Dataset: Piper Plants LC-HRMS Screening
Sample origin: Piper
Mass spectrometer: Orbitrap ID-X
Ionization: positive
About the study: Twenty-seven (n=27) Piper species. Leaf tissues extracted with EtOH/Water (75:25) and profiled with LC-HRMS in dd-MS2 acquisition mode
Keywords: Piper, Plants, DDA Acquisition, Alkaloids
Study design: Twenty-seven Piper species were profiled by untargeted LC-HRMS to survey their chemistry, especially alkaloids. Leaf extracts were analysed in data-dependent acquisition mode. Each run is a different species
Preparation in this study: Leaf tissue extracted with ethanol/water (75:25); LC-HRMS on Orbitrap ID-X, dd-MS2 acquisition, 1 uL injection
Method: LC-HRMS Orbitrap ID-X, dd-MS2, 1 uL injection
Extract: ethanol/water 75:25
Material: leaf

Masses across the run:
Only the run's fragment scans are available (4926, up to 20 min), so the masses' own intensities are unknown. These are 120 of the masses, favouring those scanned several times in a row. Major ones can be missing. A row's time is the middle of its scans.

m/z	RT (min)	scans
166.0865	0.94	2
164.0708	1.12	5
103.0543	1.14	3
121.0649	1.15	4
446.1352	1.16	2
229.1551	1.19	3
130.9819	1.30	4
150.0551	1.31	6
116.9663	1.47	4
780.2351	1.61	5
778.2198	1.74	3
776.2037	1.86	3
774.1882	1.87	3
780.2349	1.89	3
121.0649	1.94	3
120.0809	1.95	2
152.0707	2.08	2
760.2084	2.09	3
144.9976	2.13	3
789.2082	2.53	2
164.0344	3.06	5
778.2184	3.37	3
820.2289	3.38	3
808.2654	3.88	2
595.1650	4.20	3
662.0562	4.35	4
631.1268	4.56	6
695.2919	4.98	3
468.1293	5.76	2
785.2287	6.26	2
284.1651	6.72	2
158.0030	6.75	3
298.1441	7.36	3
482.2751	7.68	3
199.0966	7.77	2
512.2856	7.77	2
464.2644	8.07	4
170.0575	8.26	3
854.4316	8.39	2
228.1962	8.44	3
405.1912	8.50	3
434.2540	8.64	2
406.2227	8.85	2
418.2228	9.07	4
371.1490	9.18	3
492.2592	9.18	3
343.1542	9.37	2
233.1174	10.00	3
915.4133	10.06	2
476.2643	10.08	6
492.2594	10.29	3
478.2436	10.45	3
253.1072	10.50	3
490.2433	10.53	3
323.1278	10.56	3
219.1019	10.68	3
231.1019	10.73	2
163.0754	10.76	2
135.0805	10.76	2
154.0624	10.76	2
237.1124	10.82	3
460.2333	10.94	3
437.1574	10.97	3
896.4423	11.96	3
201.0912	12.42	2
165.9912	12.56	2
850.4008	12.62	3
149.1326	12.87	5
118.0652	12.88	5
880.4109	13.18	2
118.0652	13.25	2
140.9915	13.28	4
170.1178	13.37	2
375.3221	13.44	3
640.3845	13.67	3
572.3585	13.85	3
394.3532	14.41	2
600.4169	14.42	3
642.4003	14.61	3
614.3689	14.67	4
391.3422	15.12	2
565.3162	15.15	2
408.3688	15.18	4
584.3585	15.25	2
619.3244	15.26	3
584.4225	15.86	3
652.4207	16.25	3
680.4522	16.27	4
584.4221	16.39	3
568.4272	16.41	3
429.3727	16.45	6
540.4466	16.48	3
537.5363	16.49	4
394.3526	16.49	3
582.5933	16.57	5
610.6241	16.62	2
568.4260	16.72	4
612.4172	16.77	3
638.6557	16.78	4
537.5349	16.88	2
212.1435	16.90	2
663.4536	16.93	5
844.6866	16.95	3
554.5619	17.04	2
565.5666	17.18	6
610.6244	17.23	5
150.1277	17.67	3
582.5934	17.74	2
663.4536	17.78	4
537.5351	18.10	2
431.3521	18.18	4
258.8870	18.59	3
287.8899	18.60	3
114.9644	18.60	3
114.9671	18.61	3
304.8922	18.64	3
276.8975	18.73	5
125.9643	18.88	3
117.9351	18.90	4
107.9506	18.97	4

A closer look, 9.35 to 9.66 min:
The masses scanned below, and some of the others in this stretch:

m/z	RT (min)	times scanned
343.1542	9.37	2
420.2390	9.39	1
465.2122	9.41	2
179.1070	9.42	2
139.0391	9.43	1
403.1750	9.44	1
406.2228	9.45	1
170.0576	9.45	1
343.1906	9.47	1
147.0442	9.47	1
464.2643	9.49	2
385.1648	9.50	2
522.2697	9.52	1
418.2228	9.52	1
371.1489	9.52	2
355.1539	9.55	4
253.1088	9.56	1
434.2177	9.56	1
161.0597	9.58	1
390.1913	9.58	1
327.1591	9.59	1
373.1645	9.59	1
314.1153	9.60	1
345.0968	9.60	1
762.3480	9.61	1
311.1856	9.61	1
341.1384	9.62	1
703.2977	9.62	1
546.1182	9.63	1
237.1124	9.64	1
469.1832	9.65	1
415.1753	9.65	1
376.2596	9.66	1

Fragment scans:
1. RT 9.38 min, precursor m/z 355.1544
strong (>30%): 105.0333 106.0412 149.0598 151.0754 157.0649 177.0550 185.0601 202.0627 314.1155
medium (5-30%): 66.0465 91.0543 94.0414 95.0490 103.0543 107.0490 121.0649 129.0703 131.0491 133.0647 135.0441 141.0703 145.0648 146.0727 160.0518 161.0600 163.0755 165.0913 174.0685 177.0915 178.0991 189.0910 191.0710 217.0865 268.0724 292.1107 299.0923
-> Likely formula C21H22O5 ([M+H]+, ion C21H23O5+).
Peaks:
91.0543 = C7H7+
94.0414 = C6H6O+•
95.0490 = C6H7O+
103.0543 = C8H7+
105.0333 = C7H5O+
106.0412 = C7H6O+•
107.0490 = C7H7O+
121.0649 = C8H9O+
129.0703 = C10H9+
131.0491 = C9H7O+
133.0647 = C9H9O+
135.0441 = C8H7O2+
141.0703 = C11H9+
145.0648 = C10H9O+
146.0727 = C10H10O+•
149.0598 = C9H9O2+
151.0754 = C9H11O2+
157.0649 = C11H9O+
160.0518 = C10H8O2+•
161.0600 = C10H9O2+
163.0755 = C10H11O2+
165.0913 = C10H13O2+
177.0550 = C10H9O3+
177.0915 = C11H13O2+
178.0991 = C11H14O2+•
185.0601 = C12H9O2+
189.0910 = C12H13O2+
191.0710 = C11H11O3+
202.0627 = C12H10O3+•
217.0865 = C13H13O3+
268.0724 = C16H12O4+•
314.1155 = C18H18O5+•

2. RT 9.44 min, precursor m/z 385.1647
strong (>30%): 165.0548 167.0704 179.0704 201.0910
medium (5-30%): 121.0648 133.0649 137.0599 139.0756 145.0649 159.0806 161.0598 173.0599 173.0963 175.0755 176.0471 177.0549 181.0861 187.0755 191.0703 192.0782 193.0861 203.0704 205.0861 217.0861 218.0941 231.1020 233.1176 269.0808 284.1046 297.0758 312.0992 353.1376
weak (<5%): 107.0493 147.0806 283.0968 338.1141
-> Ion formula C22H25O6+; adduct and structure open.
Peaks:
107.0493 = C7H7O+
121.0648 = C8H9O+
133.0649 = C9H9O+
137.0599 = C8H9O2+
139.0756 = C8H11O2+
145.0649 = C10H9O+
147.0806 = C10H11O+
159.0806 = C11H11O+
161.0598 = C10H9O2+
165.0548 = C9H9O3+
167.0704 = C9H11O3+
173.0599 = C11H9O2+
173.0963 = C12H13O+
175.0755 = C11H11O2+
176.0471 = C10H8O3+•
177.0549 = C10H9O3+
179.0704 = C10H11O3+
181.0861 = C10H13O3+
187.0755 = C12H11O2+
191.0703 = C11H11O3+
192.0782 = C11H12O3+•
193.0861 = C11H13O3+
201.0910 = C13H13O2+
203.0704 = C12H11O3+
205.0861 = C12H13O3+
217.0861 = C13H13O3+
218.0941 = C13H14O3+•
231.1020 = C14H15O3+
233.1176 = C14H17O3+
269.0808 = C16H13O4+
283.0968 = C17H15O4+
297.0758 = C17H13O5+ loss of C5H12O
312.0992 = C18H16O5+•
353.1376 = C21H21O5+ loss of CH4O

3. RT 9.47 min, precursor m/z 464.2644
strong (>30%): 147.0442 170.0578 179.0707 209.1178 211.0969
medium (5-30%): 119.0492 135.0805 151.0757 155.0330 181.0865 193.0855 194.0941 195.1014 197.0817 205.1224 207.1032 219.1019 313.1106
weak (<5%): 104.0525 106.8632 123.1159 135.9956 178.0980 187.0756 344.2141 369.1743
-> Likely formula C25H34O7 ([M+NH4]+, ion C25H38NO7+).
Peaks:
119.0492 = C8H7O+
135.0805 = C9H11O+
147.0442 = C9H7O2+
151.0757 = C9H11O2+
155.0330 = C7H7O4+
170.0578 = C8H10O4+•
179.0707 = C10H11O3+
181.0865 = C10H13O3+
187.0756 = C12H11O2+
193.0855 = C11H13O3+
194.0941 = C11H14O3+•
195.1014 = C11H15O3+
205.1224 = C13H17O2+
209.1178 = C12H17O3+
211.0969 = C11H15O4+
219.1019 = C13H15O3+

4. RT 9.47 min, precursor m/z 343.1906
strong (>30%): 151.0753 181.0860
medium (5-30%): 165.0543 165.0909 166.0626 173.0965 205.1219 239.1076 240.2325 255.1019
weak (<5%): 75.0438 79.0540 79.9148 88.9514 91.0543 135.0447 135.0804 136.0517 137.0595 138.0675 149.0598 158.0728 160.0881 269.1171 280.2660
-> Ion formula C21H27O4+; adduct and structure open.
Peaks:
75.0438 = C3H7O2+
91.0543 = C7H7+
137.0595 = C8H9O2+
149.0598 = C9H9O2+
151.0753 = C9H11O2+
165.0543 = C9H9O3+
165.0909 = C10H13O2+
166.0626 = C9H10O3+•
173.0965 = C12H13O+
181.0860 = C10H13O3+
205.1219 = C13H17O2+
255.1019 = C16H15O3+ loss of C5H12O
269.1171 = C17H17O3+ loss of C4H10O

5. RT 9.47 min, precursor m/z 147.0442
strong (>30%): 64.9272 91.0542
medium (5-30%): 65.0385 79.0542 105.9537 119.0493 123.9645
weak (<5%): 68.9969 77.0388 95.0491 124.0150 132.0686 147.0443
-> Ion formula C9H7O2+; adduct and structure open. May be an in-source fragment. Some main peaks are unassigned, so the spectrum may be mixed.

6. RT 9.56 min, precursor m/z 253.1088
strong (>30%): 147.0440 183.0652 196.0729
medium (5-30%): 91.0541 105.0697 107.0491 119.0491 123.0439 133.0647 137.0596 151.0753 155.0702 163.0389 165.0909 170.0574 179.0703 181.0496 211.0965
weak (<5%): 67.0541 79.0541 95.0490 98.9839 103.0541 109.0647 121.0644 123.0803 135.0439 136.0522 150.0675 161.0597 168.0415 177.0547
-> By mass alone: 165.0909 C10H13O2+, 155.0702 C8H11O3+, 151.0753 C9H11O2+, 137.0596 C8H9O2+, 123.0439 C7H7O2+, 107.0491 C7H7O+, 105.0697 C8H9+, 91.0541 C7H7+.

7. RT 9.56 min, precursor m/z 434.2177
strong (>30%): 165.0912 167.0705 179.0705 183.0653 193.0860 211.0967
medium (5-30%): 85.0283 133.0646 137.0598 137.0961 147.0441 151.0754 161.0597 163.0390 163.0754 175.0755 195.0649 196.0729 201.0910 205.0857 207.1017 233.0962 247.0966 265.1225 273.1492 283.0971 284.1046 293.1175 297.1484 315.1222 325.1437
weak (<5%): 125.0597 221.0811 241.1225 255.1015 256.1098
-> Likely formula C23H28O7 ([M+NH4]+, ion C23H32NO7+).
Peaks:
85.0283 = C4H5O2+
125.0597 = C7H9O2+
133.0646 = C9H9O+
137.0598 = C8H9O2+
137.0961 = C9H13O+
147.0441 = C9H7O2+
151.0754 = C9H11O2+
161.0597 = C10H9O2+
163.0390 = C9H7O3+
163.0754 = C10H11O2+
165.0912 = C10H13O2+
167.0705 = C9H11O3+
175.0755 = C11H11O2+
179.0705 = C10H11O3+
183.0653 = C9H11O4+
193.0860 = C11H13O3+
195.0649 = C10H11O4+
201.0910 = C13H13O2+
205.0857 = C12H13O3+
207.1017 = C12H15O3+
211.0967 = C11H15O4+
221.0811 = C12H13O4+
233.0962 = C17H13O+
241.1225 = C16H17O2+
247.0966 = C14H15O4+
255.1015 = C16H15O3+
273.1492 = C17H21O3+
297.1484 = C19H21O3+
315.1222 = C18H19O5+
325.1437 = C20H21O4+
Structure candidates for C23H28O7 [M+NH4]+, most likely first:
C=CCC12C=C(OC)C(=O)C(OC)=C1OC(C)C2c1cc(OC)c(OC)c(OC)c1: 6%
C=CCC12C=C(OC)C(OC(C)=O)C(OC)(C1=O)C(c1ccc(O)c(OC)c1)C2C: 4%
C=CCC1(C(C)C(OC(C)=O)c2cc(OC)c3c(c2)OCO3)CC(OC)C=CC1=O: 3%
none of these: 87%

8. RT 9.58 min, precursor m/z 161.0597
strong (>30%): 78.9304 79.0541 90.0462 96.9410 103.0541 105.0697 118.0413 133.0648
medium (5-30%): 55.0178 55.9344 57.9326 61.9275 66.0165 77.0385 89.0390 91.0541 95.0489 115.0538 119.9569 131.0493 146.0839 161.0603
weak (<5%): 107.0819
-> Ion formula C10H9O2+; adduct and structure open. Likely class: Cinnamic acids and derivatives.
Peaks:
55.0178 = C3H3O+
77.0385 = C6H5+ loss of C4H4O2
79.0541 = C6H7+ loss of C4H2O2
89.0390 = C7H5+ loss of C3H4O2
90.0462 = C7H6+•
91.0541 = C7H7+ loss of C3H2O2
95.0489 = C6H7O+ loss of C4H2O
103.0541 = C8H7+ loss of C2H2O2
105.0697 = C8H9+ loss of C2O2
115.0538 = C9H7+ loss of CH2O2
118.0413 = C8H6O+•
131.0493 = C9H7O+ loss of CH2O
133.0648 = C9H9O+ loss of CO
161.0603 = precursor

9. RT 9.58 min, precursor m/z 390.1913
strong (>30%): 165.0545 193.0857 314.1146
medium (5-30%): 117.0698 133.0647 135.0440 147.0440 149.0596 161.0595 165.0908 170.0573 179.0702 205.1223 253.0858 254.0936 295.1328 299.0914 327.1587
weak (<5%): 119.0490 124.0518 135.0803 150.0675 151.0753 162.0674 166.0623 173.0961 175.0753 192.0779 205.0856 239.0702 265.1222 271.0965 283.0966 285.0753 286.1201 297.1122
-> Likely formula C21H24O6 ([M+NH4]+, ion C21H28NO6+).
Peaks:
117.0698 = C9H9+
119.0490 = C8H7O+
133.0647 = C9H9O+
135.0440 = C8H7O2+
147.0440 = C9H7O2+
149.0596 = C9H9O2+
161.0595 = C10H9O2+
165.0545 = C9H9O3+
165.0908 = C10H13O2+
170.0573 = C8H10O4+•
179.0702 = C10H11O3+
193.0857 = C11H13O3+
205.1223 = C13H17O2+
271.0965 = C16H15O4+
295.1328 = C19H19O3+
297.1122 = C18H17O4+
314.1146 = C18H18O5+•
327.1587 = C20H23O4+ loss of CH5NO2
Structure candidates for C21H24O6 [M+NH4]+, most likely first:
C=CCC12C=C(OC)C(=O)C(C(c3cc(OC)c4c(c3)OCO4)C1C)C2O: 8%
C=CCc1cc(OC)c(OC(C)C(O)c2ccc3c(c2)OCO3)c(OC)c1: 3%
none of these: 89%

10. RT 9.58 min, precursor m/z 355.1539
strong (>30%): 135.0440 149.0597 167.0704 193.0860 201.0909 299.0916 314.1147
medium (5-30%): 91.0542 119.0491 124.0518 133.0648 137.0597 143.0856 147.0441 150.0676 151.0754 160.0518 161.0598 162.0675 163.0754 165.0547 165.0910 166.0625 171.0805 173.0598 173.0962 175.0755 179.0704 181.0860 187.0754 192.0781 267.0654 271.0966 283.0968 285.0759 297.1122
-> Ion formula C21H23O5+; adduct and structure open.
Peaks:
91.0542 = C7H7+
119.0491 = C8H7O+
124.0518 = C7H8O2+•
133.0648 = C9H9O+
135.0440 = C8H7O2+
137.0597 = C8H9O2+
143.0856 = C11H11+
147.0441 = C9H7O2+
149.0597 = C9H9O2+
151.0754 = C9H11O2+
161.0598 = C10H9O2+
163.0754 = C10H11O2+
165.0547 = C9H9O3+
165.0910 = C10H13O2+
166.0625 = C9H10O3+•
167.0704 = C9H11O3+
171.0805 = C12H11O+
173.0598 = C11H9O2+
173.0962 = C12H13O+
175.0755 = C11H11O2+
179.0704 = C10H11O3+
181.0860 = C10H13O3+
187.0754 = C12H11O2+
192.0781 = C11H12O3+•
193.0860 = C11H13O3+
201.0909 = C13H13O2+
267.0654 = C16H11O4+ loss of C5H12O
271.0966 = C16H15O4+ loss of C5H8O
283.0968 = C17H15O4+ loss of C4H8O
285.0759 = C16H13O5+ loss of C5H10
297.1122 = C18H17O4+ loss of C3H6O
299.0916 = C17H15O5+ loss of C4H8
314.1147 = C18H18O5+•

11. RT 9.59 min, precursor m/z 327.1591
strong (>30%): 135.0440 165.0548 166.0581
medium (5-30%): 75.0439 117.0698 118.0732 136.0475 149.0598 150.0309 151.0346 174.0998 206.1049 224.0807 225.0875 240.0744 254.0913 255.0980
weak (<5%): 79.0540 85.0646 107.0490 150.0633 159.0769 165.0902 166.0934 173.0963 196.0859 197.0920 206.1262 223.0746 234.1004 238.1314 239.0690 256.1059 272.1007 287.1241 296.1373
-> Likely formula C20H22O4 ([M+H]+, ion C20H23O4+).
Peaks:
75.0439 = C3H7O2+
117.0698 = C9H9+
135.0440 = C8H7O2+
149.0598 = C9H9O2+
150.0309 = C8H6O3+•
165.0548 = C9H9O3+

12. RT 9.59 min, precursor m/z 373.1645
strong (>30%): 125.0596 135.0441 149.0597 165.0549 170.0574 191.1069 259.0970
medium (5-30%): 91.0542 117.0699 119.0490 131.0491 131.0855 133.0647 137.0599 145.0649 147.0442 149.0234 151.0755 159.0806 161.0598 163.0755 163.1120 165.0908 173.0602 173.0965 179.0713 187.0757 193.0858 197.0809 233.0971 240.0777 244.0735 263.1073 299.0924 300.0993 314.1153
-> Ion formula C21H25O6+; adduct and structure open.
Peaks:
91.0542 = C7H7+
117.0699 = C9H9+
119.0490 = C8H7O+
125.0596 = C7H9O2+
131.0491 = C9H7O+
131.0855 = C10H11+
133.0647 = C9H9O+
135.0441 = C8H7O2+
137.0599 = C8H9O2+
145.0649 = C10H9O+
147.0442 = C9H7O2+
149.0234 = C8H5O3+
149.0597 = C9H9O2+
151.0755 = C9H11O2+
159.0806 = C11H11O+
161.0598 = C10H9O2+
163.0755 = C10H11O2+
163.1120 = C11H15O+
165.0549 = C9H9O3+
165.0908 = C10H13O2+
170.0574 = C8H10O4+•
173.0602 = C11H9O2+
173.0965 = C12H13O+
187.0757 = C12H11O2+
191.1069 = C12H15O2+
193.0858 = C11H13O3+
197.0809 = C10H13O4+
244.0735 = C14H12O4+•
259.0970 = C15H15O4+
263.1073 = C18H15O2+
314.1153 = C18H18O5+•

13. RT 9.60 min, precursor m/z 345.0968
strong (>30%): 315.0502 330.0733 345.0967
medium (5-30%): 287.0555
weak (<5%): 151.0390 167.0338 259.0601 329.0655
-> Tentatively Pachypodol, COc1cc(O)c2c(=O)c(OC)c(-c3ccc(O)c(OC)c3)oc2c1 (C18H16O7, [M+H]+).
Peaks:
151.0390 = C8H7O3+
287.0555 = C15H11O6+ loss of C3H6O
315.0502 = C16H11O7+ loss of C2H6
330.0733 = C17H14O7+•
345.0967 = precursor
Structure candidates for C18H16O7 [M+H]+, most likely first:
Pachypodol, COc1cc(O)c2c(=O)c(OC)c(-c3ccc(O)c(OC)c3)oc2c1: 51%
Ayanin, COc1cc(O)c2c(=O)c(OC)c(-c3ccc(OC)c(O)c3)oc2c1: 11%
none of these: 38%

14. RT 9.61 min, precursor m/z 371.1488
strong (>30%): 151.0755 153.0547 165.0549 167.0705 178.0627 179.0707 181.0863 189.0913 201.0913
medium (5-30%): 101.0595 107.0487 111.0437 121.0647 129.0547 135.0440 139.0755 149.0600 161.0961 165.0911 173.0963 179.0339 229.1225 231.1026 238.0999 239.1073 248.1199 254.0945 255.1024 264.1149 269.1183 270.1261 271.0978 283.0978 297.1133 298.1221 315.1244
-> Best ion formula, uncertain: C21H23O6+.
Peaks:
101.0595 = C5H9O2+
107.0487 = C7H7O+
111.0437 = C6H7O2+
121.0647 = C8H9O+
129.0547 = C6H9O3+
135.0440 = C8H7O2+
139.0755 = C8H11O2+
149.0600 = C9H9O2+
151.0755 = C9H11O2+
153.0547 = C8H9O3+
161.0961 = C11H13O+
165.0549 = C9H9O3+
165.0911 = C10H13O2+
167.0705 = C9H11O3+
173.0963 = C12H13O+
178.0627 = C10H10O3+•
179.0339 = C9H7O4+
179.0707 = C10H11O3+
181.0863 = C10H13O3+
189.0913 = C12H13O2+
201.0913 = C13H13O2+
229.1225 = C15H17O2+
239.1073 = C16H15O2+
248.1199 = C18H16O+•
254.0945 = C16H14O3+•

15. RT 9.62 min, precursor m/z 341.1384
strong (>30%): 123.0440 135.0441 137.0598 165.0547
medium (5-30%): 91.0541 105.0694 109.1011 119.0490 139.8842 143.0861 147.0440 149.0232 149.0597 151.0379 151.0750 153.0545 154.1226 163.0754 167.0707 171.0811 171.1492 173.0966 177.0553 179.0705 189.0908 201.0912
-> Best ion formula, uncertain: C20H21O5+.
Peaks:
91.0541 = C7H7+
105.0694 = C8H9+
109.1011 = C8H13+
119.0490 = C8H7O+
123.0440 = C7H7O2+
135.0441 = C8H7O2+
137.0598 = C8H9O2+
143.0861 = C11H11+
147.0440 = C9H7O2+
149.0232 = C8H5O3+
149.0597 = C9H9O2+
151.0379 = C8H7O3+
151.0750 = C9H11O2+
153.0545 = C8H9O3+
163.0754 = C10H11O2+
165.0547 = C9H9O3+
167.0707 = C9H11O3+
171.0811 = C12H11O+
173.0966 = C12H13O+
177.0553 = C10H9O3+
179.0705 = C10H11O3+
189.0908 = C12H13O2+
201.0912 = C13H13O2+

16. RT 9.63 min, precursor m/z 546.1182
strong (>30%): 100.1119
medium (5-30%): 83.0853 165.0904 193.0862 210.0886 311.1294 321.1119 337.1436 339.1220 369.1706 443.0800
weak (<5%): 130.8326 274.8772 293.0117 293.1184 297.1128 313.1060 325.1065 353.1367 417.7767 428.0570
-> By mass alone: 100.1119 C6H14N+, 83.0853 C6H11+.

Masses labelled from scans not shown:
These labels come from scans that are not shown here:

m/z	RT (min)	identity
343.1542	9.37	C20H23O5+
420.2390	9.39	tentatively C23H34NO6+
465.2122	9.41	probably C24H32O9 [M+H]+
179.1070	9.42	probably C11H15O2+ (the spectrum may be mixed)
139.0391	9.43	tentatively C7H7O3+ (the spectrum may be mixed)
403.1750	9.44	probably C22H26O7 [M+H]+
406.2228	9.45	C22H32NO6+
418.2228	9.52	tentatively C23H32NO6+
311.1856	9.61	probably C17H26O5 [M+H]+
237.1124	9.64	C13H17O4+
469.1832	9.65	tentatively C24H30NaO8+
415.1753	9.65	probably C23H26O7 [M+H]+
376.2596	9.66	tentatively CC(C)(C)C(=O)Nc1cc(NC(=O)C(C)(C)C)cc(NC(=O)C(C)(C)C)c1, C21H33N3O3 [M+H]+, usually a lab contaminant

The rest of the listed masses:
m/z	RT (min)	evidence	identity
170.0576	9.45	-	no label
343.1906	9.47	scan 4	C21H27O4+
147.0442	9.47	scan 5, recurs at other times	probably C9H7O2+ (the spectrum may be mixed) (perhaps background, or a peak's tail)
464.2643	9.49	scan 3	probably C25H34O7 [M+NH4]+
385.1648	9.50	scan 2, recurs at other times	C22H25O6+ (perhaps background, or a peak's tail)
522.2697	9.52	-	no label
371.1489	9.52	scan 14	tentatively C21H23O6+
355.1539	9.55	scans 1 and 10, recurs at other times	probably C21H22O5 [M+H]+ (perhaps background, or a peak's tail)
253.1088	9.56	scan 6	no label
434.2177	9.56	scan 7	probably C23H28O7 [M+NH4]+
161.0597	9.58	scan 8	C10H9O2+
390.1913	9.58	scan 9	probably C21H24O6 [M+NH4]+
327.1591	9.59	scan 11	probably C20H22O4 [M+H]+
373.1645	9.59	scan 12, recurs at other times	C21H25O6+ (perhaps background, or a peak's tail)
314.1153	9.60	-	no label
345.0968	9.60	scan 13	tentatively Pachypodol, C18H16O7 [M+H]+
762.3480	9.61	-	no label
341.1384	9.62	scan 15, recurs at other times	tentatively C20H21O5+ (perhaps background, or a peak's tail)
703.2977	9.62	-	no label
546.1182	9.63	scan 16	no label